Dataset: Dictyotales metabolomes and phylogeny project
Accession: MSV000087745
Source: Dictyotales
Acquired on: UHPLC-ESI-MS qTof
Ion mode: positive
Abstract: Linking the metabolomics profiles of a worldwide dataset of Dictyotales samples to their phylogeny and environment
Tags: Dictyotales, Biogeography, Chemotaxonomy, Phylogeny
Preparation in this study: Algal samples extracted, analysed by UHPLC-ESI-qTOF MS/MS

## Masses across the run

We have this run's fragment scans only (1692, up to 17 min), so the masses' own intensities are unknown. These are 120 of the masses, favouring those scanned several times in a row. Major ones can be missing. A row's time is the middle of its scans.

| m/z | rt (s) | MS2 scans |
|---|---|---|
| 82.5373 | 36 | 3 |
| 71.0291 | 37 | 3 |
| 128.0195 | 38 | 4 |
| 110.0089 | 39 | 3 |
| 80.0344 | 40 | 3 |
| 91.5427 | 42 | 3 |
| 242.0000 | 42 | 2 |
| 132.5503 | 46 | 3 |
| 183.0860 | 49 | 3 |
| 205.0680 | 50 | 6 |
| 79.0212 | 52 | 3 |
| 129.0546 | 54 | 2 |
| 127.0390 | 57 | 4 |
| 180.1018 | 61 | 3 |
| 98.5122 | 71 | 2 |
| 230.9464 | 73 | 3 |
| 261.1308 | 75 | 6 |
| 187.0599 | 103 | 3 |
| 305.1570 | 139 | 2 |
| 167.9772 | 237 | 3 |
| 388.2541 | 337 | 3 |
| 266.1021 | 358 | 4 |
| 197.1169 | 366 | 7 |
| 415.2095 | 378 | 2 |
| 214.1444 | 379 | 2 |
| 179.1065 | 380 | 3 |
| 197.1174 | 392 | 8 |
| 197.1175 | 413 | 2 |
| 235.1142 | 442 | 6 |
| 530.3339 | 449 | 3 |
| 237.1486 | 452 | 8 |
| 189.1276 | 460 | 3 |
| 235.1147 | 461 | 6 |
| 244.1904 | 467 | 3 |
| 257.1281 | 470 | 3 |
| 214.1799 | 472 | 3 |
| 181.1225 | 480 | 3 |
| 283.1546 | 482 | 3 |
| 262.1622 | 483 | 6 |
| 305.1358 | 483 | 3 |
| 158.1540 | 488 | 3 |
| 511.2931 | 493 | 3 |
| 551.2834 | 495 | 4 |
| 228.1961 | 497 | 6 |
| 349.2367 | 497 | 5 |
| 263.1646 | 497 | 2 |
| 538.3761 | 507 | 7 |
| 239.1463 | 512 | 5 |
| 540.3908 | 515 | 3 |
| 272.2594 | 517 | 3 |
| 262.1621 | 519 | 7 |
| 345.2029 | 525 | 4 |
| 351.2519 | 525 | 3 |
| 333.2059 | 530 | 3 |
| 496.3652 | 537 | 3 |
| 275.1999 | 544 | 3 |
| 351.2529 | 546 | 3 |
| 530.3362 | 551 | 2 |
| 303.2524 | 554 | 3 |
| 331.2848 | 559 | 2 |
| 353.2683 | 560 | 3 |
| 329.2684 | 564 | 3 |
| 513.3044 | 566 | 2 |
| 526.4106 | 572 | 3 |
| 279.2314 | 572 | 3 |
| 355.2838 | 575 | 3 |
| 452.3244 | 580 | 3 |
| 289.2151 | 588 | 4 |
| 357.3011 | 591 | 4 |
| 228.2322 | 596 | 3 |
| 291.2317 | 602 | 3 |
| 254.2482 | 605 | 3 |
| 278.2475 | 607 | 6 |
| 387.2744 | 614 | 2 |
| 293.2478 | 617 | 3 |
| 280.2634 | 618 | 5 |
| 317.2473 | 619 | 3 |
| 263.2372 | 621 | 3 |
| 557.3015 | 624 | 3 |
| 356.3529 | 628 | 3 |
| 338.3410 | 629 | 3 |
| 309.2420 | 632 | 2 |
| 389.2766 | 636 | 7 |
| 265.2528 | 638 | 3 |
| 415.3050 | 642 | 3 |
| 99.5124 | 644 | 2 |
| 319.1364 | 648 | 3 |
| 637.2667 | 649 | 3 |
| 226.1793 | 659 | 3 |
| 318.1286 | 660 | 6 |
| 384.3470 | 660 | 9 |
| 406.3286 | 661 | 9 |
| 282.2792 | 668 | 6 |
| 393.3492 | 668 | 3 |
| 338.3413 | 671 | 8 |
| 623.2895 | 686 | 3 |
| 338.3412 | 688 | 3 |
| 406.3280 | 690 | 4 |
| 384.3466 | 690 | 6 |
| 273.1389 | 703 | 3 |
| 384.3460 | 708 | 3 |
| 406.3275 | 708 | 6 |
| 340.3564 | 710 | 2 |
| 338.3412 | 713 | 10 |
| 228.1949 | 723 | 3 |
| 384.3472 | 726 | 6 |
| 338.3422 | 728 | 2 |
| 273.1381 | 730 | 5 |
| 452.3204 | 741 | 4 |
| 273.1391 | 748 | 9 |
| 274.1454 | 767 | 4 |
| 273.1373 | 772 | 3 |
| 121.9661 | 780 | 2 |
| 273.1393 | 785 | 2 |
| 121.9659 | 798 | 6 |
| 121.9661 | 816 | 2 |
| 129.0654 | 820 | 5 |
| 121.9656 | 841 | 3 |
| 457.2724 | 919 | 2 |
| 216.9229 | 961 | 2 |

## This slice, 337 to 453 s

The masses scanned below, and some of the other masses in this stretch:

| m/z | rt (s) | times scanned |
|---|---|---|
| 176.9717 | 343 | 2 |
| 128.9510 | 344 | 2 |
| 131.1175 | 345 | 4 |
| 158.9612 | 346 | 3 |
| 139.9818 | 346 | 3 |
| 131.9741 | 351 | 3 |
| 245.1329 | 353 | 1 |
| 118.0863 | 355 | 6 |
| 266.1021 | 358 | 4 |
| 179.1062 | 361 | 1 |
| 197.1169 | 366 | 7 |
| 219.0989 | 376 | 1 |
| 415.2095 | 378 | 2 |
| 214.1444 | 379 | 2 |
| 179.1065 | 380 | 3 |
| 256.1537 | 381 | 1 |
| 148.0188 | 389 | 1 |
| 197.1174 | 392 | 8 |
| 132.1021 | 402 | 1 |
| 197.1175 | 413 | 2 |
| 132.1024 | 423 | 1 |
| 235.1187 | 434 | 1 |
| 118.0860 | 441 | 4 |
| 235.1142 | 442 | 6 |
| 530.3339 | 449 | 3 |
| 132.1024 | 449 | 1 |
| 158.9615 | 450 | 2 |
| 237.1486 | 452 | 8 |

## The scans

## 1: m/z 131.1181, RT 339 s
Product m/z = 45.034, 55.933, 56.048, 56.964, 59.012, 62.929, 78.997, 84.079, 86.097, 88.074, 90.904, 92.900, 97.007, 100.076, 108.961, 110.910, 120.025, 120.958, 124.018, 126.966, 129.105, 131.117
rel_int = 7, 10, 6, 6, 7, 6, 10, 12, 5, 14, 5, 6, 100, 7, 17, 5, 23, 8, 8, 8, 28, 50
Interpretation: Assigned product ions: 100.076 C5H10NO+, 45.034 C2H5O+. Best ion formula, uncertain: C6H15N2O+. Much of the strong signal is not assigned to this ion.

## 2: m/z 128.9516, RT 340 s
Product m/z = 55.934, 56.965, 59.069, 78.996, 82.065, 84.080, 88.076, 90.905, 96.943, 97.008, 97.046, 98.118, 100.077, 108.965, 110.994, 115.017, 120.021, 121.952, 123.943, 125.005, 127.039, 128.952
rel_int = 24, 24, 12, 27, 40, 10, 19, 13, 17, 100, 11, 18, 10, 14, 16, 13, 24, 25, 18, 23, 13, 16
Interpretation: Formula: undetermined. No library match.

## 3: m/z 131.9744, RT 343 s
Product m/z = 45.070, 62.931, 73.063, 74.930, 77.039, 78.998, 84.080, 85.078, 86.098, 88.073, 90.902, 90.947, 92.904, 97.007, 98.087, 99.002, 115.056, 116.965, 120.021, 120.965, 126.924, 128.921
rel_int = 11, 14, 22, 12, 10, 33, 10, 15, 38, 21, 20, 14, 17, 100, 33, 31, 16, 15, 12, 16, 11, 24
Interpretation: Formula: undetermined. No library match.

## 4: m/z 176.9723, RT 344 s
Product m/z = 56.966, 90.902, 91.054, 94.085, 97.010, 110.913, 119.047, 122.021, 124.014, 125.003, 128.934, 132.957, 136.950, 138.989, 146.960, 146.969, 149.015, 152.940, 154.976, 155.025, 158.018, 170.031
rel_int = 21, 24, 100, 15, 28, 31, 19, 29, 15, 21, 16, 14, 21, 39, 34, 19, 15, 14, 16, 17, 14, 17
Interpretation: Formula: undetermined. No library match.

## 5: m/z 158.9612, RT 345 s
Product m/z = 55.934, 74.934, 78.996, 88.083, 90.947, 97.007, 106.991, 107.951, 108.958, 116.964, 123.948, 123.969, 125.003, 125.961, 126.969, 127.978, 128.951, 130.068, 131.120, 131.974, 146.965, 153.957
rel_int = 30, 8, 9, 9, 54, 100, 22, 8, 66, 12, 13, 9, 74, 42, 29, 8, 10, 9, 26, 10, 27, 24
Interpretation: Reads as inorganic or metal-containing ion. (p = 0.80)

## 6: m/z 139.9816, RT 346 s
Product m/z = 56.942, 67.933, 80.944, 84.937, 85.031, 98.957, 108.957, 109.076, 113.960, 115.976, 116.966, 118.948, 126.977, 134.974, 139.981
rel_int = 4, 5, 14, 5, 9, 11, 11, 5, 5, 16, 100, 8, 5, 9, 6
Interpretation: Reads as inorganic or metal-containing ion. (p = 0.65)

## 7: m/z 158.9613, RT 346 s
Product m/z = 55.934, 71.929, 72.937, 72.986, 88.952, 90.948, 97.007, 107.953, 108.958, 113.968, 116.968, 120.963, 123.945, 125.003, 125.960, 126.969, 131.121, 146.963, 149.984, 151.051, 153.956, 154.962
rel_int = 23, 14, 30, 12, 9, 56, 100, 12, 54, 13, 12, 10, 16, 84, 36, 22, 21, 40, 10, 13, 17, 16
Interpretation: Reads as salt cluster ion. (p = 0.80)

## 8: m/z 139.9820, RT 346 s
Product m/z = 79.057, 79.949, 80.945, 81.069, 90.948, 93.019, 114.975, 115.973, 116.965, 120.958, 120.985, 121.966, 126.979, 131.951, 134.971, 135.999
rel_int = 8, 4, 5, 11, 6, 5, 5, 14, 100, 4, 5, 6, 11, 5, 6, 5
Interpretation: Reads as inorganic or metal-containing ion. (p = 0.65)

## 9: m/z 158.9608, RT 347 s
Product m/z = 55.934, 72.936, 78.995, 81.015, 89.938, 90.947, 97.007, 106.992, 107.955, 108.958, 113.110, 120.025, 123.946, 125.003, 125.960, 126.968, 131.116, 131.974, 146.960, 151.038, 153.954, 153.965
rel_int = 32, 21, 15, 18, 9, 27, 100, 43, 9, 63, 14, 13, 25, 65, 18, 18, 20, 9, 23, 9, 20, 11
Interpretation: Reads as inorganic or metal-containing ion. (p = 0.80)

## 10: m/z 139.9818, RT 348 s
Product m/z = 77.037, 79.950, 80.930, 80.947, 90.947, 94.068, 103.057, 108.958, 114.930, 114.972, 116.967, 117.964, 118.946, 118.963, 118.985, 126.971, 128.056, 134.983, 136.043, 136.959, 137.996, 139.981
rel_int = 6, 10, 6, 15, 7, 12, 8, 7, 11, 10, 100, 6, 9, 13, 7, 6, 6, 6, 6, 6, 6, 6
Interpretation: Reads as inorganic or metal-containing ion. (p = 0.65)

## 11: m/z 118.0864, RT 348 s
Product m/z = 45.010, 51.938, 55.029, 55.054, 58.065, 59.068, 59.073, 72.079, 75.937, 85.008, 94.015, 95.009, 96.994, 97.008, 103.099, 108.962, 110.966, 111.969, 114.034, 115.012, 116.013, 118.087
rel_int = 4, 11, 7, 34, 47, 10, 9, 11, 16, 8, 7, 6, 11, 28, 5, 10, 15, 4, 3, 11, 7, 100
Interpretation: Neutral losses: C2H4O2 to 58.065. Fragments: 58.065 C3H8N+, 55.054 C4H7+. The ion is C5H12NO2+.

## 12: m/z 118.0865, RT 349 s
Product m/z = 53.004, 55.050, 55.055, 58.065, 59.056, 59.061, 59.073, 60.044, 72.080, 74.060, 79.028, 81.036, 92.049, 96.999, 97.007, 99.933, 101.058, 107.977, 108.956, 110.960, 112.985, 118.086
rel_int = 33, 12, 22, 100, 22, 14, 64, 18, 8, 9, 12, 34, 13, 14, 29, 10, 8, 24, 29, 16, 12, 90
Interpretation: Neutral losses: C2H4O2 to 58.065. Assigned ions: 74.060 C3H8NO+, 60.044 C2H6NO+, 58.065 C3H8N+, 55.055 C4H7+. Best ion formula, uncertain: C5H12NO2+.

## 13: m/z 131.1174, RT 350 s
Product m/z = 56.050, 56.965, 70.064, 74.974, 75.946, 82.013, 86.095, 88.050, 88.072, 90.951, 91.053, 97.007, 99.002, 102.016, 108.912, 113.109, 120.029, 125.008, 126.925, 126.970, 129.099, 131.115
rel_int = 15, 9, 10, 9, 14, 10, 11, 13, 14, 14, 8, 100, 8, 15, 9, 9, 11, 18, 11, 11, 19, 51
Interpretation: By mass alone: 56.050 C3H6N+. Formula: undetermined. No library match.

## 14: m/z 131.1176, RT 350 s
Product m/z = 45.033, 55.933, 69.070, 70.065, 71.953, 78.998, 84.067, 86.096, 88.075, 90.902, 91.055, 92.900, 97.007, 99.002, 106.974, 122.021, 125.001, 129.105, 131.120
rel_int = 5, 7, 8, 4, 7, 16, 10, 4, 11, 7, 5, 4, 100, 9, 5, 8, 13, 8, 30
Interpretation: Fragments: 88.075 C4H10NO+, 86.096 C5H12N+, 70.065 C4H8N+, 69.070 C5H9+, 45.033 C2H5O+. Best ion formula, uncertain: C6H15N2O+. Much of the strong signal is not assigned to this ion.

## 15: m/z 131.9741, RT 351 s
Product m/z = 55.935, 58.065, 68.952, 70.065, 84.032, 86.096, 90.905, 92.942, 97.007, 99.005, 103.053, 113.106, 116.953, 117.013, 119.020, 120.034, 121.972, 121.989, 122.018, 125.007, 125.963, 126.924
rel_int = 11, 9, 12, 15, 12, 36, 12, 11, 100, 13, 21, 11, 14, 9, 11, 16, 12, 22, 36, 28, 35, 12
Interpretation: Formula: undetermined. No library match.

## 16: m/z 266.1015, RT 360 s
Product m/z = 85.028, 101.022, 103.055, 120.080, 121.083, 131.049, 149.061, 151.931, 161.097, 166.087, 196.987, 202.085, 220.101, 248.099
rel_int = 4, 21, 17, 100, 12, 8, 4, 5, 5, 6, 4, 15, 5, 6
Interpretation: Neutral losses: CH2O2 + H2O to 202.085. Ion C13H16NO5+, likely [M+H]+ of C13H15NO5; structure open. (p = 0.77). Class: Carboxylic acids and derivatives. This scan alone may not settle the call.
Possible structures for C13H15NO5 [M+H]+ (probability): N-succinyl-phenylalanine, O=C(O)CCC(=O)NC(Cc1ccccc1)C(=O)O, p=0.31; CC(C(=O)O)C(=O)NC(Cc1ccccc1)C(=O)O, p=0.03; not listed, p=0.66

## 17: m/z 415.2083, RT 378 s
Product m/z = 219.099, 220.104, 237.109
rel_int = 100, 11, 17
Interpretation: Assigned ions: 237.109 C11H18NaO4+, 219.099 C11H16NaO3+. The ion is C22H32NaO6+. (p = 0.98) Class: Pyrans.

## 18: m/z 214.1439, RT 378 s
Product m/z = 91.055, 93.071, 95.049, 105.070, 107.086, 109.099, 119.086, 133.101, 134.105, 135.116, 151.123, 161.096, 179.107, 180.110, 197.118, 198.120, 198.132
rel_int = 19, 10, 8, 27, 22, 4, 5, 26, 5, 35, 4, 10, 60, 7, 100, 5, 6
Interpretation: Peaks explained: 197.118 C11H17O3+, 179.107 C11H15O2+, 135.116 C10H15+. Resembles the [M+H]+ spectrum of Homoanatoxin-a (CCC(=O)C1=CCCC2CCC1N2, m/z 180.1383); the precursor differs by +H2O2. 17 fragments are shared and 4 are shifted. Ion C11H20NO3+, neutral C11H19NO3. Treat the relationship as a lead only.

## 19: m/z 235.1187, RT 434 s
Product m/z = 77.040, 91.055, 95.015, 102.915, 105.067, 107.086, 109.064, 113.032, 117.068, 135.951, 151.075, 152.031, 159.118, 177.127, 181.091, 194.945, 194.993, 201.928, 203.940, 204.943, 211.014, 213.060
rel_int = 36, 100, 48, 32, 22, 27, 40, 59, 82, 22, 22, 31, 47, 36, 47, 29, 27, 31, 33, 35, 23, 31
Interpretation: Formula: undetermined. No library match.

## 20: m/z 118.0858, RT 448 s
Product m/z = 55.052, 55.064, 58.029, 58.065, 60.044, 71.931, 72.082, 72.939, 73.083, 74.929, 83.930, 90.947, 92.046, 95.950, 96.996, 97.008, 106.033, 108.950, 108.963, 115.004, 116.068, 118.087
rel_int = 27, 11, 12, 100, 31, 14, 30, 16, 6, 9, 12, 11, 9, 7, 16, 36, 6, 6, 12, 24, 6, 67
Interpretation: Neutral losses: C2H4O2 to 58.065. Assigned ions: 60.044 C2H6NO+, 58.065 C3H8N+, 58.029 C2H4NO+. The ion is C5H12NO2+.

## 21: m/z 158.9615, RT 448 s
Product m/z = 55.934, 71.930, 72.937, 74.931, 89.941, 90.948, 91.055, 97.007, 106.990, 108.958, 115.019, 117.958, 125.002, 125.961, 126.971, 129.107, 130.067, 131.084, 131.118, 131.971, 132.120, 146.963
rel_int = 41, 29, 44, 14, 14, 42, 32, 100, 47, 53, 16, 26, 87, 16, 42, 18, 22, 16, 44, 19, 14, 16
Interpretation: Reads as salt cluster ion. This scan alone may not settle the call. (p = 0.78)

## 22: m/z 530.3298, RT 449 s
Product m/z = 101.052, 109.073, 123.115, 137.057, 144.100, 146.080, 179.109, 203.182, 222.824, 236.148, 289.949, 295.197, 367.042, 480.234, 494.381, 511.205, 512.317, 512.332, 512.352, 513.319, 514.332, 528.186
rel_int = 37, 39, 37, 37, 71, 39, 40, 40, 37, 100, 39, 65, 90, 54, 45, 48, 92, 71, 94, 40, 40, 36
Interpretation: By mass alone: 146.080 C6H12NO3+. Formula: undetermined. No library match.

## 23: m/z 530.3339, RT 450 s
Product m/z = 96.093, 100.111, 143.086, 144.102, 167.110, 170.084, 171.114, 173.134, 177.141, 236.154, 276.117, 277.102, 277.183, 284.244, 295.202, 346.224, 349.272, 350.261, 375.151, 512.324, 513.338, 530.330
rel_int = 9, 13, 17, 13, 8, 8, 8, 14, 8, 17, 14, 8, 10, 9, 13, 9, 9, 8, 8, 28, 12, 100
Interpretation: Neutral losses: H2O to 512.324. By mass alone: 144.102 C7H14NO2+, 100.111 C6H14N+. Formula: undetermined. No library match.

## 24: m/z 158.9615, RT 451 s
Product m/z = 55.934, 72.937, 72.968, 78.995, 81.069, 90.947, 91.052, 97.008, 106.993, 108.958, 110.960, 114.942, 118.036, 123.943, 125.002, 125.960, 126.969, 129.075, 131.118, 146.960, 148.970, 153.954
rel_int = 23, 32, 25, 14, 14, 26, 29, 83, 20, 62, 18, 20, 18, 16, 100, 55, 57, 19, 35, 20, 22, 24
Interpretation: Reads as salt cluster ion. (p = 0.80)

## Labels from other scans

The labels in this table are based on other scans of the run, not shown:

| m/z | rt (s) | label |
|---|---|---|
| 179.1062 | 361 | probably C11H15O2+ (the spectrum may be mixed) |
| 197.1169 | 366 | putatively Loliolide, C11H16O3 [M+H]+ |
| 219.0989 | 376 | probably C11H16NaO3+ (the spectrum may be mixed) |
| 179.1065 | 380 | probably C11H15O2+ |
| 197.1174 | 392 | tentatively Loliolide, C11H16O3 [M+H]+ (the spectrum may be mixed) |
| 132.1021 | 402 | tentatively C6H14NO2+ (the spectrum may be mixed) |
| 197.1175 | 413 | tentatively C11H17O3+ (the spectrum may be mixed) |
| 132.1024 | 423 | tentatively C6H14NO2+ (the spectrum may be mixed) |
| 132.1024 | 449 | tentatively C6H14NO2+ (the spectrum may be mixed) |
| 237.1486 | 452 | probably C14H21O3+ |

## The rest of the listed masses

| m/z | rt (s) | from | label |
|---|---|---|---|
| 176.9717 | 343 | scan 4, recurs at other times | unassigned (perhaps background, or a peak's tail) |
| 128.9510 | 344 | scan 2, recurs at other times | unassigned (perhaps background, or a peak's tail) |
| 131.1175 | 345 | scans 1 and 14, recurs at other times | tentatively C6H15N2O+ (the spectrum may be mixed) (perhaps background, or a peak's tail) |
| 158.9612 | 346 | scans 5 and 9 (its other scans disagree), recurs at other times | probably an inorganic or metal-containing ion (perhaps background, or a peak's tail) |
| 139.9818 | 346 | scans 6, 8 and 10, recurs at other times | probably an inorganic or metal-containing ion (perhaps background, or a peak's tail) |
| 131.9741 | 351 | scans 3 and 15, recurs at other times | unassigned (perhaps background, or a peak's tail) |
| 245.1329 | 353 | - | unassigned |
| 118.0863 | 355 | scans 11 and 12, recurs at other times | probably C5H12NO2+ (perhaps background, or a peak's tail) |
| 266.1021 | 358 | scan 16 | probably C13H15NO5 [M+H]+ |
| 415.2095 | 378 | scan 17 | C22H32NaO6+ |
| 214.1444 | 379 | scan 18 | probably C11H19NO3 [M+H]+ |
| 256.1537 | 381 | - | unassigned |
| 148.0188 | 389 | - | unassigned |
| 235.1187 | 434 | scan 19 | unassigned |
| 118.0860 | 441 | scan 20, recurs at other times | probably C5H12NO2+ (perhaps background, or a peak's tail) |
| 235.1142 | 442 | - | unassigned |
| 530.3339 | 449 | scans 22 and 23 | unassigned |
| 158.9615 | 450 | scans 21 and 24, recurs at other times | probably a salt cluster ion (perhaps background, or a peak's tail) |